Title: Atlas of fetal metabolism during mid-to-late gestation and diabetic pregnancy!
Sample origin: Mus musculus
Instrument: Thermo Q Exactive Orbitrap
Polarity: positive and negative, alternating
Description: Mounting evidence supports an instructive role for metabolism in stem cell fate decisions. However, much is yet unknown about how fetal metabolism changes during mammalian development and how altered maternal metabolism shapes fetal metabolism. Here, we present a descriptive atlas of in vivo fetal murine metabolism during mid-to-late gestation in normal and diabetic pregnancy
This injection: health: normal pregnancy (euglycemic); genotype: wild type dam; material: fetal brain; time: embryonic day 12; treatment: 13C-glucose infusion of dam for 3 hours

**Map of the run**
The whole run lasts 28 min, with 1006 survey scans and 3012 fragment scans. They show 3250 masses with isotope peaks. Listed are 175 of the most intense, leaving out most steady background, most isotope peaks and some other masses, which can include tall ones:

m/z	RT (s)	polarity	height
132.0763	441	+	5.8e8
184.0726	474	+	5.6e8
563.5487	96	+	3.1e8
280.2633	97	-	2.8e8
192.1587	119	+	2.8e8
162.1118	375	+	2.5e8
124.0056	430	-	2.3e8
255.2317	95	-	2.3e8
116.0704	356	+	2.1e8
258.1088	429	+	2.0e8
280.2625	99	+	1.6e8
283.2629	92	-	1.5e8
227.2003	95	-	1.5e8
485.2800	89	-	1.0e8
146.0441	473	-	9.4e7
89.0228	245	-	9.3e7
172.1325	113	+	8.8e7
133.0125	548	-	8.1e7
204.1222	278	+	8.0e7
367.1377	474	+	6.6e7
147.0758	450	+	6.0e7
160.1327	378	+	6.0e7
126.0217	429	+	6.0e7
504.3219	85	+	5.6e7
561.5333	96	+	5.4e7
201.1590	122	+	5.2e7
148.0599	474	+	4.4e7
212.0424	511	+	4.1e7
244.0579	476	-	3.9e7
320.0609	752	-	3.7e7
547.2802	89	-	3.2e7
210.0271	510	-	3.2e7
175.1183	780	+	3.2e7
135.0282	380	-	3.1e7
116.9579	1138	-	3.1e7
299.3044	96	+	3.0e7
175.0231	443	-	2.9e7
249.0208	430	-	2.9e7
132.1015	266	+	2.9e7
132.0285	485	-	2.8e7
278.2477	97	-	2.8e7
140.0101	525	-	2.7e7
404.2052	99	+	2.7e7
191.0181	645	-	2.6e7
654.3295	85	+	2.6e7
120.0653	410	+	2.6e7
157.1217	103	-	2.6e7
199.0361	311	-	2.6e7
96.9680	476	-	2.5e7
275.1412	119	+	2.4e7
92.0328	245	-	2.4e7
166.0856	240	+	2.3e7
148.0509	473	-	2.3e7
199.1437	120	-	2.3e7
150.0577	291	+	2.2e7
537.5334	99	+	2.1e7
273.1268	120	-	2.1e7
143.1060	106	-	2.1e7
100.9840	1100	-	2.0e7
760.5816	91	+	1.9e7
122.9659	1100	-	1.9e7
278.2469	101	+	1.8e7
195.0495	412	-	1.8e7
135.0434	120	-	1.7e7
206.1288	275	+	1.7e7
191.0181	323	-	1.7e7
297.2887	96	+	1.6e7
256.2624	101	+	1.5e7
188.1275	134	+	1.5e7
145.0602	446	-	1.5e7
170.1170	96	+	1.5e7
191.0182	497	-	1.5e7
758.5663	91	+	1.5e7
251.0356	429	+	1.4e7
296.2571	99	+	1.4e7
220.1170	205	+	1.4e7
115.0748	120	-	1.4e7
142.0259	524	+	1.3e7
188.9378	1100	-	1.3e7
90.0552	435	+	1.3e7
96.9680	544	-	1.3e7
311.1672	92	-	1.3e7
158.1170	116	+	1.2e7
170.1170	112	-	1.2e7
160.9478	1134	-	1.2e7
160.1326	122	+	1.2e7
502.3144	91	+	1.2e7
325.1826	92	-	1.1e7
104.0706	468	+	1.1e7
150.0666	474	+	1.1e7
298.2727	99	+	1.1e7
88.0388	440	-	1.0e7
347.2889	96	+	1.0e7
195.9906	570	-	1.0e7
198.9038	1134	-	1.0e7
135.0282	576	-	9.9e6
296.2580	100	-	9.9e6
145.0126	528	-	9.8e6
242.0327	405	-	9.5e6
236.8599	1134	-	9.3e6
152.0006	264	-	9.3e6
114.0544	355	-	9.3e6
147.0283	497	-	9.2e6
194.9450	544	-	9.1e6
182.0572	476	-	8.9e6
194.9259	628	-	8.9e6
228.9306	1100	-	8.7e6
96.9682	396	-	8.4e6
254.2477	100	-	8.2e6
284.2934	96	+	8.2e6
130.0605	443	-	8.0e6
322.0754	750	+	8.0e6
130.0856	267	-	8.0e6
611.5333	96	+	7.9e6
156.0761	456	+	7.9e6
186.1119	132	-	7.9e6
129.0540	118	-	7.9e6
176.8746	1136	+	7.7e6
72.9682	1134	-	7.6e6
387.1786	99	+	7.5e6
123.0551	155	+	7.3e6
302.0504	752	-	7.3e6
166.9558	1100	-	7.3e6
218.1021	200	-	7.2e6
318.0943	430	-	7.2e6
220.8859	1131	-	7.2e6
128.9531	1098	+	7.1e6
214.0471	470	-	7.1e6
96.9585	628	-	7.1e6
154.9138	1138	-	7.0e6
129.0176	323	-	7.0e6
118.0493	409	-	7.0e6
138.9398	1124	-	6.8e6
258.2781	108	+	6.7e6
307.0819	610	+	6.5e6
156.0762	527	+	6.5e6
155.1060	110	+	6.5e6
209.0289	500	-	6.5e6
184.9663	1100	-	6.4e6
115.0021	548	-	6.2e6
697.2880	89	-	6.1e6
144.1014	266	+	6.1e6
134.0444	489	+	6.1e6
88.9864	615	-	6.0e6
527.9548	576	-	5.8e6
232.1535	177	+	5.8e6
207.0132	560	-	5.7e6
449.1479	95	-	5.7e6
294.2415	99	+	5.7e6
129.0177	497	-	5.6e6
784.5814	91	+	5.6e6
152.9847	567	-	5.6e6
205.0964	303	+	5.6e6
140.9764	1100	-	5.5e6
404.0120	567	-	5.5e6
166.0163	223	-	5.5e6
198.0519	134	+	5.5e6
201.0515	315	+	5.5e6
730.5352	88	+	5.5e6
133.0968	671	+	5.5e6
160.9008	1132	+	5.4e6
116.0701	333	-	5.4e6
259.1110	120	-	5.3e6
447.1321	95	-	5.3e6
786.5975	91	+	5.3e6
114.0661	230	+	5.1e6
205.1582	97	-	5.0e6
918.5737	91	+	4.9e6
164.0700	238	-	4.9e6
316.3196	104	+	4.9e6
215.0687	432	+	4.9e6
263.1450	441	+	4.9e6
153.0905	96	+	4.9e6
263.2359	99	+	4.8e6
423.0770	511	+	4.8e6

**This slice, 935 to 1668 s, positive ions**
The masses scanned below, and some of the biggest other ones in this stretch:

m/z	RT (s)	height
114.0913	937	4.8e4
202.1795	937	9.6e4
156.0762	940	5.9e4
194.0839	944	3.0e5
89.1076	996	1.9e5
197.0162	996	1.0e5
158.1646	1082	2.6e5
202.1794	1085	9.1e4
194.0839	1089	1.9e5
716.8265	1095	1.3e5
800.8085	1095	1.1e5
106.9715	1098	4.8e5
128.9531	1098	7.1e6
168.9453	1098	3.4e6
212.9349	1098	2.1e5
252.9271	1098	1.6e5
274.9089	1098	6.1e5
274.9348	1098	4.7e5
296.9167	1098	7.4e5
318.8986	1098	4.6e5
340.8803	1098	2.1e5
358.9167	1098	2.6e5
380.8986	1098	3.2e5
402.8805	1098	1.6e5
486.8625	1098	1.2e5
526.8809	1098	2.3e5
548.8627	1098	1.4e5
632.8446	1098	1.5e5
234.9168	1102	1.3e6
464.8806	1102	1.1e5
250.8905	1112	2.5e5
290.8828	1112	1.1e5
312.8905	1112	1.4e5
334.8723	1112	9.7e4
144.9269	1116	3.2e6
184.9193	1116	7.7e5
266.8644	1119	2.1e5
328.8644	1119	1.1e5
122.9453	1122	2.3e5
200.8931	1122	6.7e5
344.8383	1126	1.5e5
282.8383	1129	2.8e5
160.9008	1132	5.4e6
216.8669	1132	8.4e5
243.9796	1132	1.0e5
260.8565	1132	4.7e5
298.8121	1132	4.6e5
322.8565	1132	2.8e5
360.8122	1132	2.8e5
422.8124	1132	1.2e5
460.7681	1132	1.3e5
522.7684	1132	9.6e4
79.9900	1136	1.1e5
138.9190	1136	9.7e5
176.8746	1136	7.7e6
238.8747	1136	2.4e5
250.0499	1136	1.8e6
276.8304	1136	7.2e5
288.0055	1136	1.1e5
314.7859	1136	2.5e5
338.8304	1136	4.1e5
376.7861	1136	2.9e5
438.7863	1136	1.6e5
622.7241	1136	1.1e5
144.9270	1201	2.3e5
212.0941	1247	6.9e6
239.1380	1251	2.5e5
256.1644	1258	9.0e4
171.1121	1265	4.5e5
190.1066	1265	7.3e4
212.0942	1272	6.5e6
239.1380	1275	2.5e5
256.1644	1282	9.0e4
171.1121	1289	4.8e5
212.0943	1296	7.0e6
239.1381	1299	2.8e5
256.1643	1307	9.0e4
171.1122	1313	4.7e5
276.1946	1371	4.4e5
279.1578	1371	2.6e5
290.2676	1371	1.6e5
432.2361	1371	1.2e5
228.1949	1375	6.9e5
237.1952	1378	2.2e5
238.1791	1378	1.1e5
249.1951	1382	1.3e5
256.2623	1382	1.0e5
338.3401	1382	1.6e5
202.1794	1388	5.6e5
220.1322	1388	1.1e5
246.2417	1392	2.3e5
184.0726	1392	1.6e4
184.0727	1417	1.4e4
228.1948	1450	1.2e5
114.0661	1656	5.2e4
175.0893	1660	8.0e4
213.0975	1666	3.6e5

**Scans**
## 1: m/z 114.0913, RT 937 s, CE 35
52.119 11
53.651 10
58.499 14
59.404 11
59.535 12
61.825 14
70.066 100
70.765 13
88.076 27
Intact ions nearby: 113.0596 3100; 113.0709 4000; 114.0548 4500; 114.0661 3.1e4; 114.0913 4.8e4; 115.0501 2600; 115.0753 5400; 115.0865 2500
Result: C6H12NO+; most likely C6H11NO as [M+H]+. No structure assigned. Estimated probability 0.86.
Candidates for C6H13NO2 [M+H-H2O]+, with the chance of each:
- 4-(2-Hydroxyethyl)morpholine, OCCN1CCOCC1: 0.16
- other: 0.84
Peak assignments:
- 70.066: C4H8N+ (loss of C2H4O)
- 88.076: C4H10NO+ (loss of C2H2)

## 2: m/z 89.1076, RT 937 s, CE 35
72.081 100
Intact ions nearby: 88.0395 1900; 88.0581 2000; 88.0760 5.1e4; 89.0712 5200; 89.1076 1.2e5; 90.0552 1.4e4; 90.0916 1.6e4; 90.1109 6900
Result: [M+H]+ of C4H12N2, probably Putrescine, NCCCCN. Estimated probability 0.90. Class: Organonitrogen compounds.
Candidates for C4H12N2 [M+H]+, with the chance of each:
- Putrescine, NCCCCN: 0.90
- other: 0.10
Peak assignments:
- 72.081: C4H10N+ (loss of NH3)

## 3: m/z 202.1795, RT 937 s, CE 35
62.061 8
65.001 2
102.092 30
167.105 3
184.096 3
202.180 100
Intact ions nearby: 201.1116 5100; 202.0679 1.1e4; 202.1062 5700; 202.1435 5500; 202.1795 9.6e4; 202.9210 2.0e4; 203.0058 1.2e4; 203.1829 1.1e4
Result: [M+H]+ of C11H23NO2, probably 4-Hydroxy-1-(2-hydroxyethyl)-2,2,6,6-tetramethylpiperidine, CC1(C)CC(O)CC(C)(C)N1CCO. Estimated probability 0.77.
Candidates for C11H23NO2 [M+H]+, with the chance of each:
- 4-Hydroxy-1-(2-hydroxyethyl)-2,2,6,6-tetramethylpiperidine, CC1(C)CC(O)CC(C)(C)N1CCO: 0.77
- other: 0.23
Peak assignments:
- 62.061: C2H8NO+ (loss of C9H16O)
- 102.092: C5H12NO+ (loss of C6H12O)
- 202.180: precursor

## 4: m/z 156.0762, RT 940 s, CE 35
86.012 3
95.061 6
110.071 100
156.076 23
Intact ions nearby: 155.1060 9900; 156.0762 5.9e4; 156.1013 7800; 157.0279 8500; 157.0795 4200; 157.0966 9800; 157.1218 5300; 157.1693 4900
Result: C6H10N3O2+; most likely C6H9N3O2 as [M+H]+. No structure assigned. Estimated probability 0.72.
Candidates for C6H9N3O2 [M+H]+, with the chance of each:
- histidine, NC(Cc1c[nH]cn1)C(=O)O: 0.32
- 3-(1-Pyrazolyl)-alanine, NC(Cn1cccn1)C(=O)O: 0.04
- Cc1ncc(N)n1CC(=O)O (in silico): 0.03
- other: 0.61
Peak assignments:
- 95.061: C5H7N2+ (loss of CH3NO2)
- 110.071: C5H8N3+ (loss of CH2O2)
- 156.076: precursor

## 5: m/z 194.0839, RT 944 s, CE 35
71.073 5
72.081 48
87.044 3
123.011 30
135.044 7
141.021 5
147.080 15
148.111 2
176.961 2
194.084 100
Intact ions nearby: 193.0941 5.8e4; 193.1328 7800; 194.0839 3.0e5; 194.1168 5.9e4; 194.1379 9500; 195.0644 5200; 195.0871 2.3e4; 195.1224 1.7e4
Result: Ion formula probably C7H16NO3S+. Estimated probability 0.77.
Peak assignments:
- 72.081: C4H10N+ (loss of C3H6O3S)
- 87.044: C4H7O2+ (loss of C3H9NOS)
- 123.011: C3H7O3S+ (loss of C4H9N)
- 194.084: precursor

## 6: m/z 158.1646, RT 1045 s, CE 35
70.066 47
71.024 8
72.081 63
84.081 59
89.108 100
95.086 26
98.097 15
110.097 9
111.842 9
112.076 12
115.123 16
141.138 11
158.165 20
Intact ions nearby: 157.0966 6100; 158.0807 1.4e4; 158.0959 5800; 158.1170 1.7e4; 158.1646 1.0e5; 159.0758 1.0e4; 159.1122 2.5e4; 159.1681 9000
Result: C8H20N3+; most likely C8H19N3 as [M+H]+. No structure assigned. Estimated probability 0.95. Class: Organonitrogen compounds.
Candidates for C8H19N3 [M+H]+, with the chance of each:
- NCC=CCNCCCCN (in silico): 0.15
- CNCCCNCC=CCN (in silico): 0.03
- other: 0.82
Peak assignments:
- 70.066: C4H8N+ (loss of C4H12N2)
- 72.081: C4H10N+ (loss of C4H10N2)
- 84.081: C5H10N+ (loss of C3H10N2)
- 89.108: C4H13N2+ (loss of C4H7N)
- 98.097: C6H12N+ (loss of C2H8N2)
- 115.123: C6H15N2+ (loss of C2H5N)
- 141.138: C8H17N2+ (loss of NH3)
- 158.165: precursor

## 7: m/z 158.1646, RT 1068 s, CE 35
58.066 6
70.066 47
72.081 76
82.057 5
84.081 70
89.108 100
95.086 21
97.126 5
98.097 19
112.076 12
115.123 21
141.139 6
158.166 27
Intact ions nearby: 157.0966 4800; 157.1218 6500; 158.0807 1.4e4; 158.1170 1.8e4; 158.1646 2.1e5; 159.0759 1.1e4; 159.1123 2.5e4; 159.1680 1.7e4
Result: C8H20N3+; most likely C8H19N3 as [M+H]+. No structure assigned. Estimated probability 0.96.
Candidates for C8H19N3 [M+H]+, with the chance of each:
- NCC=CCNCCCCN (in silico): 0.15
- CNCCCNCC=CCN (in silico): 0.03
- other: 0.82
Peak assignments:
- 58.066: C3H8N+ (loss of C5H12N2)
- 70.066: C4H8N+ (loss of C4H12N2)
- 72.081: C4H10N+ (loss of C4H10N2)
- 84.081: C5H10N+ (loss of C3H10N2)
- 89.108: C4H13N2+ (loss of C4H7N)
- 98.097: C6H12N+ (loss of C2H8N2)
- 115.123: C6H15N2+ (loss of C2H5N)
- 141.139: C8H17N2+ (loss of NH3)
- 158.166: precursor

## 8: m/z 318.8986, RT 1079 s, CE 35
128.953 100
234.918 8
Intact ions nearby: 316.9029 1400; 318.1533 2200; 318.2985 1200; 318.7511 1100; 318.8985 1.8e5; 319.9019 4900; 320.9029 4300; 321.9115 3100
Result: Reads as inorganic or metal-containing ion. Estimated probability 0.80.

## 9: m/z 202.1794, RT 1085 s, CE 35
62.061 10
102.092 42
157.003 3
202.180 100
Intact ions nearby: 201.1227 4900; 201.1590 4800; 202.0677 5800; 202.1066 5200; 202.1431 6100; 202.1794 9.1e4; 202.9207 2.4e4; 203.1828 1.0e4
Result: Ion formula C11H24NO2+; adduct and structure open. Estimated probability 0.97.
Candidates for C11H23NO2 [M+H]+, with the chance of each:
- 4-Hydroxy-1-(2-hydroxyethyl)-2,2,6,6-tetramethylpiperidine, CC1(C)CC(O)CC(C)(C)N1CCO: 0.35
- other: 0.65
Peak assignments:
- 62.061: C2H8NO+ (loss of C9H16O)
- 102.092: C5H12NO+ (loss of C6H12O)
- 202.180: precursor

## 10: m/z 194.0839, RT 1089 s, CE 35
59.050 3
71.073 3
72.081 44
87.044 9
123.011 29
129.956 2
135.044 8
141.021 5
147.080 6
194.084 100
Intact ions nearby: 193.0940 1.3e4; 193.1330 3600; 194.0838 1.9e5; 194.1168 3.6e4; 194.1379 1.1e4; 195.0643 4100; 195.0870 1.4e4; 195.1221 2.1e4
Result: Ion formula probably C7H16NO3S+. Estimated probability 0.77.
Peak assignments:
- 59.050: C3H7O+ (loss of C4H9NO2S)
- 72.081: C4H10N+ (loss of C3H6O3S)
- 87.044: C4H7O2+ (loss of C3H9NOS)
- 123.011: C3H7O3S+ (loss of C4H9N)
- 194.084: precursor

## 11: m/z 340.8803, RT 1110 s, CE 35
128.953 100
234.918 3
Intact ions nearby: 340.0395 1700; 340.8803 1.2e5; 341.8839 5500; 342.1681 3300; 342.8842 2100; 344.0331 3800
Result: Reads as inorganic or metal-containing ion. Estimated probability 0.65.

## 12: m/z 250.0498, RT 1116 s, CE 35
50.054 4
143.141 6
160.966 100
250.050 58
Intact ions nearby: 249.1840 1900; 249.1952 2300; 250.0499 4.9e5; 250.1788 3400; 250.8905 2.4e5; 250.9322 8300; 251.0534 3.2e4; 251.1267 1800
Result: Ion formula C7H17KNO4S+; adduct and structure open. This ion alone may not settle the call. Estimated probability 0.97.
Peak assignments:
- 160.966: C3H6KO3S+ (loss of C4H11NO)
- 250.050: precursor

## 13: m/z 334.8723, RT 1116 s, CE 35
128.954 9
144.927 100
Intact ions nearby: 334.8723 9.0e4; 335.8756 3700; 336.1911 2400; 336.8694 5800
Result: Reads as inorganic or metal-containing ion. Estimated probability 0.80.

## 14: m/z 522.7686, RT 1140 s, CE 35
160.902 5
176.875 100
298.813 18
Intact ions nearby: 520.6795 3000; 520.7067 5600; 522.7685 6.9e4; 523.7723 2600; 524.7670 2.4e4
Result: Reads as inorganic or metal-containing ion. Estimated probability 0.80.

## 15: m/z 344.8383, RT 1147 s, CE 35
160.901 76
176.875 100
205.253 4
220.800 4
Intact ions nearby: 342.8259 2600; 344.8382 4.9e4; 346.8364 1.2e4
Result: Reads as inorganic or metal-containing ion. Estimated probability 0.65.

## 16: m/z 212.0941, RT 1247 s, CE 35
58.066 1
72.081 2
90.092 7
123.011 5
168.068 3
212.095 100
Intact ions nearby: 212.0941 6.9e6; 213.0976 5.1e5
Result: Ion formula C7H18NO4S+; adduct and structure open. Estimated probability 1.00. Class: Organic sulfonic acids and derivatives.
Peak assignments:
- 58.066: C3H8N+ (loss of C4H10O4S)
- 72.081: C4H10N+ (loss of C3H8O4S)
- 90.092: C4H12NO+ (loss of C3H6O3S)
- 123.011: C3H7O3S+ (loss of C4H11NO)
- 168.068: C5H14NO3S+ (loss of C2H4O)
- 212.095: precursor

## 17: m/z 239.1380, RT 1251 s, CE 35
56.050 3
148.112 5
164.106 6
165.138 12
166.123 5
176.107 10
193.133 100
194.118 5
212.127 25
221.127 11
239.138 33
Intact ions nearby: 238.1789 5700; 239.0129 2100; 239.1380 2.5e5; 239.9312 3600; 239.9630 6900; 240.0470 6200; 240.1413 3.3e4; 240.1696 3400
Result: Ion formula C12H19N2O3+; adduct and structure open. Estimated probability 0.98. Class: Carboxylic acids and derivatives.
Candidates for C12H18N2O3 [M+H]+, with the chance of each:
- O=C(O)C1C2CNCC(C2)C2CCCC(=O)N21: 0.04
- 2-amino-6-(2-formyl-5-methylpyrrol-1-yl)hexanoic acid, Cc1ccc(C=O)n1CCCCC(N)C(=O)O (in silico): 0.04
- O=C(O)C1CC2(CN1)CC1(CCCC1)NC2=O: 0.03
- other: 0.89
Peak assignments:
- 148.112: C10H14N+ (loss of C2H5NO3)
- 164.106: C10H14NO+ (loss of C2H5NO2)
- 165.138: C10H17N2+ (loss of C2H2O3)
- 166.123: C10H16NO+ (loss of C2H3NO2)
- 176.107: C11H14NO+ (loss of CH5NO2)
- 193.133: C11H17N2O+ (loss of CH2O2)
- 194.118: C11H16NO2+ (loss of CH3NO)
- 212.127: C11H18NO3+ (loss of HCN)
- 239.138: precursor

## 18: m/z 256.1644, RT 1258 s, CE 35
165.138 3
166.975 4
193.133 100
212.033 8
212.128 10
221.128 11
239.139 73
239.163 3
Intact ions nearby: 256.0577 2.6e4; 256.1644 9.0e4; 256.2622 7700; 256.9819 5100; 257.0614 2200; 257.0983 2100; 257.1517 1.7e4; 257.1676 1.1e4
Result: C12H22N3O3+; most likely C12H18N2O3 as [M+NH4]+. No structure assigned. Estimated probability 0.94.
Peak assignments:
- 193.133: C11H17N2O+ (loss of CH5NO2)
- 212.128: C11H18NO3+ (loss of CH4N2)
- 221.128: C12H17N2O2+ (loss of H2O + NH3)
- 239.139: C12H19N2O3+ (loss of NH3)

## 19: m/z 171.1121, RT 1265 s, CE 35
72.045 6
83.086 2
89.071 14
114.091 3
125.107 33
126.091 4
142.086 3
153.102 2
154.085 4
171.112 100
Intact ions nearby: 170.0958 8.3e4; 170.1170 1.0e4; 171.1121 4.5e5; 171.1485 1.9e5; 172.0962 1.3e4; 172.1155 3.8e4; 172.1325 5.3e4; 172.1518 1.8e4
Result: Ion formula C8H15N2O2+; adduct and structure open. Estimated probability 0.99.
Candidates for C8H14N2O2 [M+H]+, with the chance of each:
- 1,5-diazecane-2,6-dione, O=C1CCCCNC(=O)CCN1: 0.10
- other: 0.90
Peak assignments:
- 72.045: C3H6NO+ (loss of C5H9NO)
- 83.086: C6H11+ (loss of C2H4N2O2)
- 89.071: C3H9N2O+ (loss of C5H6O)
- 114.091: C6H12NO+ (loss of C2H3NO)
- 125.107: C7H13N2+ (loss of CH2O2)
- 126.091: C7H12NO+ (loss of CH3NO)
- 142.086: C7H12NO2+ (loss of CH3N)
- 153.102: C8H13N2O+ (loss of H2O)
- 154.085: C8H12NO2+ (loss of NH3)
- 171.112: precursor

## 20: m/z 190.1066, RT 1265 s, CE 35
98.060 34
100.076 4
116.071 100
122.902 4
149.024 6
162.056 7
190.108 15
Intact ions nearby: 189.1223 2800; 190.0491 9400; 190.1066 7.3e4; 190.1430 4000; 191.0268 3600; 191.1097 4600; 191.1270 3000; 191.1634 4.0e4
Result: Ion formula C8H16NO4+; adduct and structure open. Estimated probability 1.00. Class: Carboxylic acids and derivatives.
Peak assignments:
- 98.060: C5H8NO+ (loss of C3H8O3)
- 100.076: C5H10NO+ (loss of C3H6O3)
- 116.071: C5H10NO2+ (loss of C3H6O2)
- 190.108: precursor

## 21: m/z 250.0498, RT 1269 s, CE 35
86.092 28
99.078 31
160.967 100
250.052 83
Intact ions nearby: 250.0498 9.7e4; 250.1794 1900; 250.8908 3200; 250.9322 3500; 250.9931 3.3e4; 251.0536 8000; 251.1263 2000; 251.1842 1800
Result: Ion formula C7H17KNO4S+; adduct and structure open. This ion alone may not settle the call. Estimated probability 0.97.
Peak assignments:
- 160.967: C3H6KO3S+ (loss of C4H11NO)
- 250.052: precursor

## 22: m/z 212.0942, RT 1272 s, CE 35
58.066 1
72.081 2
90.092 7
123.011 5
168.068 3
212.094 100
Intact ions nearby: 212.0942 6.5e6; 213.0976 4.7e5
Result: Ion formula C7H18NO4S+; adduct and structure open. Estimated probability 1.00. Class: Organic sulfonic acids and derivatives.
Peak assignments:
- 58.066: C3H8N+ (loss of C4H10O4S)
- 72.081: C4H10N+ (loss of C3H8O4S)
- 90.092: C4H12NO+ (loss of C3H6O3S)
- 123.011: C3H7O3S+ (loss of C4H11NO)
- 168.068: C5H14NO3S+ (loss of C2H4O)
- 212.094: precursor

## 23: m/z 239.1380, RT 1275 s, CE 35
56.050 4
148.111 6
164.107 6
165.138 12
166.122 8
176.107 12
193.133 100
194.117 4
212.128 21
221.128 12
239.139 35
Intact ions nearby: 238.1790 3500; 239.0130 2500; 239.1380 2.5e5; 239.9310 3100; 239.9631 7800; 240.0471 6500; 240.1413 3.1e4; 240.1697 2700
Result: Ion formula C12H19N2O3+; adduct and structure open. Estimated probability 0.98.
Candidates for C12H18N2O3 [M+H]+, with the chance of each:
- O=C(O)C1C2CNCC(C2)C2CCCC(=O)N21: 0.04
- 2-amino-6-(2-formyl-5-methylpyrrol-1-yl)hexanoic acid, Cc1ccc(C=O)n1CCCCC(N)C(=O)O (in silico): 0.04
- O=C(O)C1CC2(CN1)CC1(CCCC1)NC2=O: 0.03
- other: 0.89
Peak assignments:
- 56.050: C3H6N+ (loss of C9H13NO3)
- 148.111: C10H14N+ (loss of C2H5NO3)
- 164.107: C10H14NO+ (loss of C2H5NO2)
- 165.138: C10H17N2+ (loss of C2H2O3)
- 166.122: C10H16NO+ (loss of C2H3NO2)
- 176.107: C11H14NO+ (loss of CH5NO2)
- 193.133: C11H17N2O+ (loss of CH2O2)
- 212.128: C11H18NO3+ (loss of HCN)
- 221.128: C12H17N2O2+ (loss of H2O)
- 239.139: precursor

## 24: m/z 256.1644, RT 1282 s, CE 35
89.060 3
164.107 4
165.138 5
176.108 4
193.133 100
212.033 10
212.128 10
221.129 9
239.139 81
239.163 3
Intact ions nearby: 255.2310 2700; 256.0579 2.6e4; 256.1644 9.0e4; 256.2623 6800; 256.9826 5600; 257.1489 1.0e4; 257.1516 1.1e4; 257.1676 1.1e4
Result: C12H22N3O3+; most likely C12H18N2O3 as [M+NH4]+. No structure assigned. Estimated probability 0.94.
Peak assignments:
- 165.138: C10H17N2+ (loss of C2H5NO3)
- 176.108: C11H14NO+
- 193.133: C11H17N2O+ (loss of CH5NO2)
- 212.128: C11H18NO3+ (loss of CH4N2)
- 221.129: C12H17N2O2+ (loss of H2O + NH3)
- 239.139: C12H19N2O3+ (loss of NH3)

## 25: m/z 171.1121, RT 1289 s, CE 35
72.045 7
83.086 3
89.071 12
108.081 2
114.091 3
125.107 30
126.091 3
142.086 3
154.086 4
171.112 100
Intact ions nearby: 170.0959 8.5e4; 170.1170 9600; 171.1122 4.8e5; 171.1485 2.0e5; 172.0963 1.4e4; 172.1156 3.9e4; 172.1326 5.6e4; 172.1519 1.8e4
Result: Ion formula C8H15N2O2+; adduct and structure open. Estimated probability 0.99.
Candidates for C8H14N2O2 [M+H]+, with the chance of each:
- 1,5-diazecane-2,6-dione, O=C1CCCCNC(=O)CCN1: 0.10
- other: 0.90
Peak assignments:
- 72.045: C3H6NO+ (loss of C5H9NO)
- 83.086: C6H11+ (loss of C2H4N2O2)
- 89.071: C3H9N2O+ (loss of C5H6O)
- 108.081: C7H10N+ (loss of CH5NO2)
- 114.091: C6H12NO+ (loss of C2H3NO)
- 125.107: C7H13N2+ (loss of CH2O2)
- 126.091: C7H12NO+ (loss of CH3NO)
- 142.086: C7H12NO2+ (loss of CH3N)
- 154.086: C8H12NO2+ (loss of NH3)
- 171.112: precursor

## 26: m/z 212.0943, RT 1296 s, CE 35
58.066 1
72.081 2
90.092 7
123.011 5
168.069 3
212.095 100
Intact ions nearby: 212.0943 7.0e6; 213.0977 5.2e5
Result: Ion formula C7H18NO4S+; adduct and structure open. Estimated probability 1.00. Class: Organic sulfonic acids and derivatives.
Peak assignments:
- 58.066: C3H8N+ (loss of C4H10O4S)
- 72.081: C4H10N+ (loss of C3H8O4S)
- 90.092: C4H12NO+ (loss of C3H6O3S)
- 123.011: C3H7O3S+ (loss of C4H11NO)
- 168.069: C5H14NO3S+ (loss of C2H4O)
- 212.095: precursor

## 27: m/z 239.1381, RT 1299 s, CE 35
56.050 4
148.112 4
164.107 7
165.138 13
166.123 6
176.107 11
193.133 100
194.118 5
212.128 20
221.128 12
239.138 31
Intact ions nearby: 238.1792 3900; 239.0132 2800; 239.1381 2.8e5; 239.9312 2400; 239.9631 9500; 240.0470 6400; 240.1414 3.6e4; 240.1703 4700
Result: Ion formula C12H19N2O3+; adduct and structure open. Estimated probability 0.98. Class: Carboxylic acids and derivatives.
Candidates for C12H18N2O3 [M+H]+, with the chance of each:
- O=C(O)C1C2CNCC(C2)C2CCCC(=O)N21: 0.04
- 2-amino-6-(2-formyl-5-methylpyrrol-1-yl)hexanoic acid, Cc1ccc(C=O)n1CCCCC(N)C(=O)O (in silico): 0.04
- O=C(O)C1CC2(CN1)CC1(CCCC1)NC2=O: 0.03
- other: 0.89
Peak assignments:
- 56.050: C3H6N+ (loss of C9H13NO3)
- 148.112: C10H14N+ (loss of C2H5NO3)
- 164.107: C10H14NO+ (loss of C2H5NO2)
- 165.138: C10H17N2+ (loss of C2H2O3)
- 166.123: C10H16NO+ (loss of C2H3NO2)
- 176.107: C11H14NO+ (loss of CH5NO2)
- 193.133: C11H17N2O+ (loss of CH2O2)
- 194.118: C11H16NO2+ (loss of CH3NO)
- 212.128: C11H18NO3+ (loss of HCN)
- 221.128: C12H17N2O2+ (loss of H2O)
- 239.138: precursor

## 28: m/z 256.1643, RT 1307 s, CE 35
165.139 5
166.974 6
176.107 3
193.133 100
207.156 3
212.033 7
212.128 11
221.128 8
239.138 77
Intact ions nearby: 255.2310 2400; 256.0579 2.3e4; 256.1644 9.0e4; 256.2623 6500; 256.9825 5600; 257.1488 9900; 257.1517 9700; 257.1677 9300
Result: C12H22N3O3+; most likely C12H18N2O3 as [M+NH4]+. No structure assigned. Estimated probability 0.94.
Peak assignments:
- 165.139: C10H17N2+ (loss of C2H5NO3)
- 193.133: C11H17N2O+ (loss of CH5NO2)
- 212.128: C11H18NO3+ (loss of CH4N2)
- 221.128: C12H17N2O2+ (loss of H2O + NH3)
- 239.138: C12H19N2O3+ (loss of NH3)

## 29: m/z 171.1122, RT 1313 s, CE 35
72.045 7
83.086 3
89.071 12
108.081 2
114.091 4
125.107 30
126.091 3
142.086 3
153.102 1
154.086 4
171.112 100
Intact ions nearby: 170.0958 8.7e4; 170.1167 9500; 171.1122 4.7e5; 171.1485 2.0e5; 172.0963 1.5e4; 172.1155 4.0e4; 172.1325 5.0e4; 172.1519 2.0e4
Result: Ion formula C8H15N2O2+; adduct and structure open. Estimated probability 0.99.
Candidates for C8H14N2O2 [M+H]+, with the chance of each:
- 1,5-diazecane-2,6-dione, O=C1CCCCNC(=O)CCN1: 0.10
- other: 0.90
Peak assignments:
- 72.045: C3H6NO+ (loss of C5H9NO)
- 83.086: C6H11+ (loss of C2H4N2O2)
- 89.071: C3H9N2O+ (loss of C5H6O)
- 108.081: C7H10N+ (loss of CH5NO2)
- 114.091: C6H12NO+ (loss of C2H3NO)
- 125.107: C7H13N2+ (loss of CH2O2)
- 126.091: C7H12NO+ (loss of CH3NO)
- 142.086: C7H12NO2+ (loss of CH3N)
- 153.102: C8H13N2O+ (loss of H2O)
- 154.086: C8H12NO2+ (loss of NH3)
- 171.112: precursor

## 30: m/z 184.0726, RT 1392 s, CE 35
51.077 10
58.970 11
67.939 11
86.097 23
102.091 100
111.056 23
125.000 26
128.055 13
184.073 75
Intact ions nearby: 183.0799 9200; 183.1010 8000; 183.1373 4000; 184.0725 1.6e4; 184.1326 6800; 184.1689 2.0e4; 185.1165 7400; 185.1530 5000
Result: Ion formula probably C5H15NO4P+. Estimated probability 0.81. Class: Organic phosphonic acids and derivatives. The spectrum may be mixed.
Peak assignments:
- 86.097: C5H12N+ (loss of H3PO4)
- 102.091: C5H12NO+ (loss of H3O3P)
- 125.000: C2H6O4P+ (loss of C3H9N)
- 184.073: precursor

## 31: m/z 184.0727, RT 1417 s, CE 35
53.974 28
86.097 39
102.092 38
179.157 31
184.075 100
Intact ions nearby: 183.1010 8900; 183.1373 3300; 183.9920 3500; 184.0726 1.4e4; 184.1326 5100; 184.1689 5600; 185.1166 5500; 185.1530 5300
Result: Ion formula probably C5H15NO4P+. Estimated probability 0.55. Class: Organic phosphoric acids and derivatives. The spectrum may be mixed.
Peak assignments:
- 86.097: C5H12N+ (loss of H3PO4)
- 102.092: C5H12NO+ (loss of H3O3P)
- 184.075: precursor

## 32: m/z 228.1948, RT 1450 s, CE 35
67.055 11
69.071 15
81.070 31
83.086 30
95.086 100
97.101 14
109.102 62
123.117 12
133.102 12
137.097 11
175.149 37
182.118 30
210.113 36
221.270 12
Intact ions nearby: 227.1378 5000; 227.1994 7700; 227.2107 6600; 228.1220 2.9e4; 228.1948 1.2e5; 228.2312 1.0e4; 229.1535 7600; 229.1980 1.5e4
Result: Ion formula C13H26NO2+; adduct and structure open. This scan alone may not settle the call. Estimated probability 0.98.
Candidates, with the chance of each:
- [(5Z,9Z)-undeca-5,9-dienyl] acetate, CC=CCCC=CCCCCOC(C)=O as [M+NH4]+: 0.16
- 1-(heptan-2-ylamino)cyclopentane-1-carboxylic acid, CCCCCC(C)NC1(C(=O)O)CCCC1 as [M+H]+: 0.06
- other: 0.78
Peak assignments:
- 67.055: C5H7+ (loss of C8H19NO2)
- 69.071: C5H9+ (loss of C8H17NO2)
- 81.070: C6H9+ (loss of C7H17NO2)
- 83.086: C6H11+ (loss of C7H15NO2)
- 95.086: C7H11+ (loss of C6H15NO2)
- 97.101: C7H13+ (loss of C6H13NO2)
- 109.102: C8H13+ (loss of C5H13NO2)
- 123.117: C9H15+ (loss of C4H11NO2)
- 133.102: C10H13+
- 175.149: C13H19+ (loss of 2 H2O + NH3)

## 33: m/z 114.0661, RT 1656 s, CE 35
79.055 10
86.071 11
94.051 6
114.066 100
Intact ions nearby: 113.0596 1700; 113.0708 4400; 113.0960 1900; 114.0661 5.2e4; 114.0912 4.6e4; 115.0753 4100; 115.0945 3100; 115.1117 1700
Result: Ion formula probably C4H8N3O+. The spectrum may be mixed.

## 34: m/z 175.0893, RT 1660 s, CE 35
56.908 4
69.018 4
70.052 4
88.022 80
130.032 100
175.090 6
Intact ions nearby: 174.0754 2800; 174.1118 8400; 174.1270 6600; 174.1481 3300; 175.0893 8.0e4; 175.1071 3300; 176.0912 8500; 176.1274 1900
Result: Tentatively N,N-dimethylmorpholine-4-carbothioamide, CN(C)C(=S)N1CCOCC1 (C7H14N2OS, [M+H]+). This scan alone may not settle the call. Estimated probability 0.55.
Candidates for C7H14N2OS [M+H]+, with the chance of each:
- N,N-dimethylmorpholine-4-carbothioamide, CN(C)C(=S)N1CCOCC1: 0.55
- other: 0.45
Peak assignments:
- 88.022: C3H6NS+ (loss of C4H9NO)
- 130.032: C5H8NOS+ (loss of C2H7N)
- 175.090: precursor

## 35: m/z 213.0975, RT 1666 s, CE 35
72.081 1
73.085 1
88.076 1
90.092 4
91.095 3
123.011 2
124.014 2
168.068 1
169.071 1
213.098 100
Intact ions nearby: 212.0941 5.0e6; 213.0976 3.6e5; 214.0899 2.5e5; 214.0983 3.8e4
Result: Ion formula C7H18NO4S+; adduct and structure open. Estimated probability 0.98. Class: Organic sulfonic acids and derivatives. What was isolated is the M+1 isotope of that ion.

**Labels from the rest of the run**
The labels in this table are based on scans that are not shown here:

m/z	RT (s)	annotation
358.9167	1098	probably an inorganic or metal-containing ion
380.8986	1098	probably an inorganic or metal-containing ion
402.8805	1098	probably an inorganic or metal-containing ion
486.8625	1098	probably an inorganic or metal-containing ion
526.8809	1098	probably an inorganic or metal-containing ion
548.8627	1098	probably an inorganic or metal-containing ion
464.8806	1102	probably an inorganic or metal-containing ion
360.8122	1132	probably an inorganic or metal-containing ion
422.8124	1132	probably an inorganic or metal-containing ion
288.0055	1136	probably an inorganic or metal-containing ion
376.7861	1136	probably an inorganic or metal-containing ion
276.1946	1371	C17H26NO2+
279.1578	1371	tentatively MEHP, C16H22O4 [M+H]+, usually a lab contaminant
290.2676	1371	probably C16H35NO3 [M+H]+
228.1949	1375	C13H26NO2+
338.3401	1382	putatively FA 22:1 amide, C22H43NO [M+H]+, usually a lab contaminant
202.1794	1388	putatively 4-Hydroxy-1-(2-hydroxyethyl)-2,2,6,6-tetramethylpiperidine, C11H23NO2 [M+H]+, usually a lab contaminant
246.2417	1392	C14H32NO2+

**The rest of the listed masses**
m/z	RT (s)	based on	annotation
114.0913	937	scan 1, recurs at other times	probably C6H11NO [M+H]+ (perhaps background, or a peak's tail)
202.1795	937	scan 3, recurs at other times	likely 4-Hydroxy-1-(2-hydroxyethyl)-2,2,6,6-tetramethylpiperidine, C11H23NO2 [M+H]+, usually a lab contaminant (perhaps background, or a peak's tail)
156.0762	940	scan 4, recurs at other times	probably C6H9N3O2 [M+H]+ (perhaps background, or a peak's tail)
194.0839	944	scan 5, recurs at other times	tentatively C7H16NO3S+ (perhaps background, or a peak's tail)
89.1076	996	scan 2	likely Putrescine, C4H12N2 [M+H]+
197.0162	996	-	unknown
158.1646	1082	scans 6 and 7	probably C8H19N3 [M+H]+
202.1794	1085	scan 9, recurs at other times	C11H24NO2+ (perhaps background, or a peak's tail)
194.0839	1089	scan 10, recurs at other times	tentatively C7H16NO3S+ (perhaps background, or a peak's tail)
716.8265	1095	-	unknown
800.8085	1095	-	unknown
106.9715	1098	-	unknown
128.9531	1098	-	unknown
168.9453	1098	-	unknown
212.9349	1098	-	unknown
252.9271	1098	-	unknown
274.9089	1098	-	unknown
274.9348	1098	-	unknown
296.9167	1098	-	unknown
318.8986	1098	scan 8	probably an inorganic or metal-containing ion
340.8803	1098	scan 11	probably an inorganic or metal-containing ion
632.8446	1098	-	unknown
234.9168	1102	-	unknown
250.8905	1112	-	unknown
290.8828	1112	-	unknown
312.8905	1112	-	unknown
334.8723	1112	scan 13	probably an inorganic or metal-containing ion
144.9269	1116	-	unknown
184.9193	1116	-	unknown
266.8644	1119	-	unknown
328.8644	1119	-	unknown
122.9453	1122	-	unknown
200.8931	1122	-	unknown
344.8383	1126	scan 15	probably an inorganic or metal-containing ion
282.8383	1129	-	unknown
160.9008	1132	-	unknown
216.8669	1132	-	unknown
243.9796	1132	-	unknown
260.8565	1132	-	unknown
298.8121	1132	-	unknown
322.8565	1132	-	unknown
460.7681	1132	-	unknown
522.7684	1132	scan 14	probably an inorganic or metal-containing ion
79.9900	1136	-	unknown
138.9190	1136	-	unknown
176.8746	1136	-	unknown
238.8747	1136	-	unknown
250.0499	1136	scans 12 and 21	probably C7H17KNO4S+
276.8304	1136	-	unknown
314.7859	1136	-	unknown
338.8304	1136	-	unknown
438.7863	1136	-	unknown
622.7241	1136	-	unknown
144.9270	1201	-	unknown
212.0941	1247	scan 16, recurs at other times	C7H18NO4S+ (perhaps background, or a peak's tail)
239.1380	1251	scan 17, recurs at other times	C12H19N2O3+ (perhaps background, or a peak's tail)
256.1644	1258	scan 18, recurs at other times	probably C12H18N2O3 [M+NH4]+ (perhaps background, or a peak's tail)
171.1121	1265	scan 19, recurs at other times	C8H15N2O2+ (perhaps background, or a peak's tail)
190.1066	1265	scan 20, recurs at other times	C8H16NO4+ (perhaps background, or a peak's tail)
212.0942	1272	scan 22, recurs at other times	C7H18NO4S+ (perhaps background, or a peak's tail)
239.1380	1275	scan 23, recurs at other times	C12H19N2O3+ (perhaps background, or a peak's tail)
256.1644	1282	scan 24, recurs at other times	probably C12H18N2O3 [M+NH4]+ (perhaps background, or a peak's tail)
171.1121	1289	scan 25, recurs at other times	C8H15N2O2+ (perhaps background, or a peak's tail)
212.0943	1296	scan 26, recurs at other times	C7H18NO4S+ (perhaps background, or a peak's tail)
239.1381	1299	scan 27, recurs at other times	C12H19N2O3+ (perhaps background, or a peak's tail)
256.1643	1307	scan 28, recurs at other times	probably C12H18N2O3 [M+NH4]+ (perhaps background, or a peak's tail)
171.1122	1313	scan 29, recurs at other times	C8H15N2O2+ (perhaps background, or a peak's tail)
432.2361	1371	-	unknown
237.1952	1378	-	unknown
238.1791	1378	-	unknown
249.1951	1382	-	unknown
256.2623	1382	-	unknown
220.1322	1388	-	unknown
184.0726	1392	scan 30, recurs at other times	tentatively C5H15NO4P+ (the spectrum may be mixed) (perhaps background, or a peak's tail)
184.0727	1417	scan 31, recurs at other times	tentatively C5H15NO4P+ (the spectrum may be mixed) (perhaps background, or a peak's tail)
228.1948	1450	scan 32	probably C13H26NO2+
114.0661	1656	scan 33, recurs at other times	tentatively C4H8N3O+ (the spectrum may be mixed) (perhaps background, or a peak's tail)
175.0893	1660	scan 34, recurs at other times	tentatively N,N-dimethylmorpholine-4-carbothioamide, C7H14N2OS [M+H]+ (perhaps background, or a peak's tail)
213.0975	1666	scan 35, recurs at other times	perhaps an isotope peak of C7H18NO4S+ (perhaps background, or a peak's tail)